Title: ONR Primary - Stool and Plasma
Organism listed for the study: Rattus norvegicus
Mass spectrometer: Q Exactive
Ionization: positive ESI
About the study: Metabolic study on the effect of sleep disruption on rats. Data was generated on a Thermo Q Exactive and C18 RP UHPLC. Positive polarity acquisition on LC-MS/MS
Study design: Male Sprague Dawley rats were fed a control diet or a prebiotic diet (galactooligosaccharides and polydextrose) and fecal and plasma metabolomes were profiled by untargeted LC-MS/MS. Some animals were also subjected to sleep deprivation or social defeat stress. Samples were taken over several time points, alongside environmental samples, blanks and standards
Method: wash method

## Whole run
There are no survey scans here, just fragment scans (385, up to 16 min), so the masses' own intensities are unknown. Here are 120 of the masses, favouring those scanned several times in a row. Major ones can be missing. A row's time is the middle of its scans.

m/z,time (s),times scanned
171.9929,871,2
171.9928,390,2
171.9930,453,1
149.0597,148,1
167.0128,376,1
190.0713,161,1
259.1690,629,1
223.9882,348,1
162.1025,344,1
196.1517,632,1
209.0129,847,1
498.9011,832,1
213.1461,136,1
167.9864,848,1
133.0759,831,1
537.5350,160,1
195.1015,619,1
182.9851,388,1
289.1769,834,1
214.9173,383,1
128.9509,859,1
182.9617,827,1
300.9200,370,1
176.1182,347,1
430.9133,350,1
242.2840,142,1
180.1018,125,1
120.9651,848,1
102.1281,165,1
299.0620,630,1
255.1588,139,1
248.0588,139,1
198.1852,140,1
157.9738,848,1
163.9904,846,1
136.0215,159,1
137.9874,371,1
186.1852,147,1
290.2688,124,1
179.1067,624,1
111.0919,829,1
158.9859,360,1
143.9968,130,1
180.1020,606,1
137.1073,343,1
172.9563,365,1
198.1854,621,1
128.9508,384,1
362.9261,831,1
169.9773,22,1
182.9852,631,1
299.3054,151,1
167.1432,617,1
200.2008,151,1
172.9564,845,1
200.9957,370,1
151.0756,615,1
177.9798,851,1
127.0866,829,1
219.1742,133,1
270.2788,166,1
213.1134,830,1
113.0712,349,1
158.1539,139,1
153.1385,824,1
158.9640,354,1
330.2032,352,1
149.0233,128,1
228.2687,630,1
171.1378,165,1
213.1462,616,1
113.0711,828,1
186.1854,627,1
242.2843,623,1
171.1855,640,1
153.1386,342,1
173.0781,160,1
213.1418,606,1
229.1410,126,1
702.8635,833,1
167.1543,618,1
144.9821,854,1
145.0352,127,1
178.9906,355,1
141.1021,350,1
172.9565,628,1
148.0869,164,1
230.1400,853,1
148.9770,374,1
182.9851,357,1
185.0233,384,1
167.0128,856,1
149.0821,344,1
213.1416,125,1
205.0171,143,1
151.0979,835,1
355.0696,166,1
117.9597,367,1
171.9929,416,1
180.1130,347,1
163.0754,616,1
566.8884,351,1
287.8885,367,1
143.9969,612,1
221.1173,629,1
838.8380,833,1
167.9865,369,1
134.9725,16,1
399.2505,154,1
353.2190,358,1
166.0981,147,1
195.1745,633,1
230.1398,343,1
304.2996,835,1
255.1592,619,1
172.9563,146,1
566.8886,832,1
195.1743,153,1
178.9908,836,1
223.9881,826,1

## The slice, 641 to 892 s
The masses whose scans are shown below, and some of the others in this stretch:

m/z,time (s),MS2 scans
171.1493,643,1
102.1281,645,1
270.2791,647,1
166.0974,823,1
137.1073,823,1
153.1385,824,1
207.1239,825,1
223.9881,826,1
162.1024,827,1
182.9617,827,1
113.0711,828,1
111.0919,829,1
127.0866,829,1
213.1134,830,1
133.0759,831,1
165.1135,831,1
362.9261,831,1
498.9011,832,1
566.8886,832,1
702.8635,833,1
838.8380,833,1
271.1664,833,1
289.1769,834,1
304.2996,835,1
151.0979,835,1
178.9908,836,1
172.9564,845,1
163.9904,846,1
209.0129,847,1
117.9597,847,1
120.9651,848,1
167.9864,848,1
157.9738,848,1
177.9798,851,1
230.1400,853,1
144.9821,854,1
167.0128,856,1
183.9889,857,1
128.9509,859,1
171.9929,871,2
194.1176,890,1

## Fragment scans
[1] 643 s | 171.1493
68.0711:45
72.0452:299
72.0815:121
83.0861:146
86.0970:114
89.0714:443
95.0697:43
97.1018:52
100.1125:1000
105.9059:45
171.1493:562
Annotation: Ion C9H19N2O+, likely [M+H]+ of C9H18N2O; structure open. Estimated probability 0.89.
Peak formulas, by exact mass: 72.0452 = C3H6NO+; 72.0815 = C4H10N+; 83.0861 = C6H11+; 86.0970 = C5H12N+; 89.0714 = C3H9N2O+; 97.1018 = C7H13+; 100.1125 = C6H14N+; 171.1493 = C9H19N2O+ (precursor)

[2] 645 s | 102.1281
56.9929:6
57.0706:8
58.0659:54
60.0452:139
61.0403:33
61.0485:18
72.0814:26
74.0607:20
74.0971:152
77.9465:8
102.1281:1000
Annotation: Ion C6H16N+, likely [M+H]+ of C6H15N; structure open. Estimated probability 0.98. Likely class: Organonitrogen compounds.
Peak formulas, by exact mass: 57.0706 = C4H9+; 58.0659 = C3H8N+; 72.0814 = C4H10N+; 74.0971 = C4H12N+; 102.1281 = C6H16N+ (precursor)
Candidates for C6H15N [M+H]+, with the chance of each: Triethylamine, CCN(CC)CC: 51%; not listed: 49%

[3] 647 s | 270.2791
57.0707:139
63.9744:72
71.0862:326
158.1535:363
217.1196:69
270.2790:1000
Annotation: Ion C17H36NO+, likely [M+H]+ of C17H35NO; structure open. Estimated probability 0.96.
Peak formulas, by exact mass: 57.0707 = C4H9+; 71.0862 = C5H11+; 158.1535 = C9H20NO+; 270.2790 = C17H36NO+ (precursor)
Candidates for C17H35NO [M+H]+, with the chance of each: N,N-bis(2-ethylhexyl)formamide, CCCCC(CC)CN(C=O)CC(CC)CCCC: 16%; N,N-dioctylformamide, CCCCCCCCN(C=O)CCCCCCCC: 6%; N-octylnonanamide, CCCCCCCCNC(=O)CCCCCCCC: 4%; not listed: 74%

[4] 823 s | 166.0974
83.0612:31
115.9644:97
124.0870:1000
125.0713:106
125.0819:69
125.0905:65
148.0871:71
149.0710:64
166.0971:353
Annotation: Ion formula C8H12N3O+; adduct and structure open. Estimated probability 0.99.
Peak formulas, by exact mass: 124.0870 = C6H10N3+; 125.0713 = C6H9N2O+; 148.0871 = C8H10N3+; 149.0710 = C8H9N2O+; 166.0971 = C8H12N3O+ (precursor)

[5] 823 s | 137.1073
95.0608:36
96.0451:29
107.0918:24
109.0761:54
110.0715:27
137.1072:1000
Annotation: Ion C8H13N2+, likely [M+H]+ of C8H12N2; structure open. Estimated probability 0.92.
Peak formulas, by exact mass: 95.0608 = C5H7N2+; 109.0761 = C6H9N2+; 137.1072 = C8H13N2+ (precursor)
Candidates for C8H12N2 [M+H]+, with the chance of each: 2-Methyl-3-propylpyrazine, CCCc1nccnc1C: 15%; 2-Methyl-5-propylpyrazine, CCCc1cnc(C)cn1: 8%; 2-cyclobutyl-1-methylimidazole, Cn1ccnc1C1CCC1: 5%; not listed: 72%

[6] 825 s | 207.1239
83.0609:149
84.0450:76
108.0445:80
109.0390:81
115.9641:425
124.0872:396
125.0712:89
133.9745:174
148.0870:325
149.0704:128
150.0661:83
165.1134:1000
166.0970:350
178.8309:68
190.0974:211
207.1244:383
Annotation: Ion formula C10H15N4O+; adduct and structure open. Estimated probability 0.95.
Peak formulas, by exact mass: 83.0609 = C4H7N2+; 84.0450 = C4H6NO+; 108.0445 = C6H6NO+; 109.0390 = C5H5N2O+; 124.0872 = C6H10N3+; 125.0712 = C6H9N2O+; 148.0870 = C8H10N3+; 149.0704 = C8H9N2O+; 150.0661 = C7H8N3O+; 165.1134 = C8H13N4+; 166.0970 = C8H12N3O+; 190.0974 = C10H12N3O+; 207.1244 = C10H15N4O+ (precursor)

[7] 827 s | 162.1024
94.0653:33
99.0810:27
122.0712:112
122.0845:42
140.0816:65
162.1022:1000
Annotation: Ion C9H12N3+, likely [M+H]+ of C9H11N3; structure open. Estimated probability 0.92.
Peak formulas, by exact mass: 94.0653 = C6H8N+; 122.0712 = C6H8N3+; 122.0845 = C7H10N2+•; 162.1022 = C9H12N3+ (precursor)

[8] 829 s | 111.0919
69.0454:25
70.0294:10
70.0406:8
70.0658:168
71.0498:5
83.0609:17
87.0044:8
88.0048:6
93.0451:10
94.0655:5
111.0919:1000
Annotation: Ion formula C6H11N2+; adduct and structure open. Estimated probability 1.00.
Peak formulas, by exact mass: 69.0454 = C3H5N2+; 70.0658 = C4H8N+; 83.0609 = C4H7N2+; 111.0919 = C6H11N2+ (precursor)

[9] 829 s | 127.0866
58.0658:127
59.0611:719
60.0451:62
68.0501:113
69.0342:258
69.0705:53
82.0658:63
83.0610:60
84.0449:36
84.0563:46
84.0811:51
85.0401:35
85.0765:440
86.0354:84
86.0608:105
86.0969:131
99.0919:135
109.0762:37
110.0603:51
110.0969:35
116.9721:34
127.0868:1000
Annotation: Ion formula C6H11N2O+; adduct and structure open. Estimated probability 1.00.
Peak formulas, by exact mass: 58.0658 = C3H8N+; 59.0611 = C2H7N2+; 60.0451 = C2H6NO+; 68.0501 = C4H6N+; 69.0342 = C4H5O+; 69.0705 = C5H9+; 82.0658 = C5H8N+; 83.0610 = C4H7N2+; 84.0449 = C4H6NO+; 84.0811 = C5H10N+; 85.0401 = C3H5N2O+; 85.0765 = C4H9N2+; 86.0608 = C4H8NO+; 99.0919 = C5H11N2+; 109.0762 = C6H9N2+; 110.0603 = C6H8NO+; 127.0868 = C6H11N2O+ (precursor)

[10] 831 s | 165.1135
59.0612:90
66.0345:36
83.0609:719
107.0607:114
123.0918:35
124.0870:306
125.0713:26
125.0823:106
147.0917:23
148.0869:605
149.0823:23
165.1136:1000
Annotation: Ion formula C8H13N4+; adduct and structure open. Estimated probability 1.00.
Peak formulas, by exact mass: 59.0612 = C2H7N2+; 66.0345 = C4H4N+; 83.0609 = C4H7N2+; 107.0607 = C6H7N2+; 123.0918 = C7H11N2+; 124.0870 = C6H10N3+; 125.0823 = C5H9N4+; 148.0869 = C8H10N3+; 165.1136 = C8H13N4+ (precursor)

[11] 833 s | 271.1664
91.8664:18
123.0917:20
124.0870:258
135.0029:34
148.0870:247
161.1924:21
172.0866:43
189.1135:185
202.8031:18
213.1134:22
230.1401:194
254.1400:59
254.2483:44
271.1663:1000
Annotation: Best ion formula, uncertain: C14H19N6+. Estimated probability 0.58.
Peak formulas, by exact mass: 123.0917 = C7H11N2+; 124.0870 = C6H10N3+; 148.0870 = C8H10N3+; 172.0866 = C10H10N3+; 189.1135 = C10H13N4+; 213.1134 = C12H13N4+; 230.1401 = C12H16N5+; 254.1400 = C14H16N5+; 271.1663 = C14H19N6+ (precursor)

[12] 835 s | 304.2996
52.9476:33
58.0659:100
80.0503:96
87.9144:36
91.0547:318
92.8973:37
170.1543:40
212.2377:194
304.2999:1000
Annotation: Benzododecinium, CCCCCCCCCCCC[N+](C)(C)Cc1ccccc1 or a close isomer (C21H38N, [M]+). Estimated probability 0.92. Likely class: Benzene and substituted derivatives.
Peak formulas, by exact mass: 58.0659 = C3H8N+; 80.0503 = C5H6N+; 91.0547 = C7H7+; 212.2377 = C14H30N+; 304.2999 = C21H38N+ (precursor)
Candidates for C21H38N [M]+, with the chance of each: Benzododecinium, CCCCCCCCCCCC[N+](C)(C)Cc1ccccc1: 47%; not listed: 53%

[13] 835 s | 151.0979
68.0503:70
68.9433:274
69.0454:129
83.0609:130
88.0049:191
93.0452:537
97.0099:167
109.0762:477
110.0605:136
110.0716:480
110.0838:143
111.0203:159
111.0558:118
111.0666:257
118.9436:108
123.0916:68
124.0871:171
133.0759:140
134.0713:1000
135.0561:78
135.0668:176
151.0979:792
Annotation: Ion formula C7H11N4+; adduct and structure open. Estimated probability 0.99.
Peak formulas, by exact mass: 68.0503 = C4H6N+; 69.0454 = C3H5N2+; 83.0609 = C4H7N2+; 93.0452 = C5H5N2+; 109.0762 = C6H9N2+; 110.0716 = C5H8N3+; 111.0666 = C4H7N4+; 124.0871 = C6H10N3+; 134.0713 = C7H8N3+; 135.0668 = C6H7N4+; 151.0979 = C7H11N4+ (precursor)

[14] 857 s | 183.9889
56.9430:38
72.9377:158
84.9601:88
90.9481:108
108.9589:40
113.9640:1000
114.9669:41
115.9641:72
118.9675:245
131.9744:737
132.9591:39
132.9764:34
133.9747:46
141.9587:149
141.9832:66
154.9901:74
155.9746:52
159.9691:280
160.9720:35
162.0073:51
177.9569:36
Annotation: Reads as inorganic or metal-containing ion. Estimated probability 0.80.

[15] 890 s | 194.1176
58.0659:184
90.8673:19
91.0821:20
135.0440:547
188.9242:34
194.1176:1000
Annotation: Ion C11H16NO2+, likely [M+H]+ of C11H15NO2; structure open. Estimated probability 0.93.
Peak formulas, by exact mass: 58.0659 = C3H8N+; 135.0440 = C8H7O2+; 194.1176 = C11H16NO2+ (precursor)
Candidates for C11H15NO2 [M+H]+, with the chance of each: 1,3-Benzodioxolylbutanamine, CCC(N)Cc1ccc2c(c1)OCO2: 28%; 3-[[ethyl(methyl)amino]methyl]benzoic acid, CCN(C)Cc1cccc(C(=O)O)c1: 5%; not listed: 67%

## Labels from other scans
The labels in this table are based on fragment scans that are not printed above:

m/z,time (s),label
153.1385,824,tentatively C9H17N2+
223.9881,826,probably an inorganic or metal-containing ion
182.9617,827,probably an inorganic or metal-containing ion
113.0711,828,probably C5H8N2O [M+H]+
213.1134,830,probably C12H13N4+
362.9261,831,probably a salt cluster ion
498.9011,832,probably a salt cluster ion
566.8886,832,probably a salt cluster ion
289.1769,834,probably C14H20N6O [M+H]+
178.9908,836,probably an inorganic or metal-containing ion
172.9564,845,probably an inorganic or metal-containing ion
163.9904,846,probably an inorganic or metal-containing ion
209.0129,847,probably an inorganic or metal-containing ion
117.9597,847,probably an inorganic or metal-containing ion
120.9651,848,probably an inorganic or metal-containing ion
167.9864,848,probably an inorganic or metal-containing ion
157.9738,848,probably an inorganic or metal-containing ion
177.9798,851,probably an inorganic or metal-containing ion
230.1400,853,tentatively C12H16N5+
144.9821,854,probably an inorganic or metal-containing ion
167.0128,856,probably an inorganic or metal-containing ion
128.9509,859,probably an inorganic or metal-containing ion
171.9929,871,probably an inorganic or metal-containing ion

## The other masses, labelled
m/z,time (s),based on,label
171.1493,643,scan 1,probably C9H18N2O [M+H]+
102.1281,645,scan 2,probably C6H15N [M+H]+
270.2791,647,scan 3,probably C17H35NO [M+H]+
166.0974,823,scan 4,C8H12N3O+
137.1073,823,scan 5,probably C8H12N2 [M+H]+
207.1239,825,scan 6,C10H15N4O+
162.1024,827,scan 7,probably C9H11N3 [M+H]+
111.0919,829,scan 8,C6H11N2+
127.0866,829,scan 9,C6H11N2O+
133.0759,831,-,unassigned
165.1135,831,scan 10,C8H13N4+
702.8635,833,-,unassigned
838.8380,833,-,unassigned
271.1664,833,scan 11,tentatively C14H19N6+
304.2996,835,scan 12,"Benzododecinium or an isomer, C21H38N [M]+, usually a lab contaminant"
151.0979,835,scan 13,C7H11N4+
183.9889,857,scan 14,probably an inorganic or metal-containing ion
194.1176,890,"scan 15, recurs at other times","probably C11H15NO2 [M+H]+ (perhaps background, or a peak's tail)"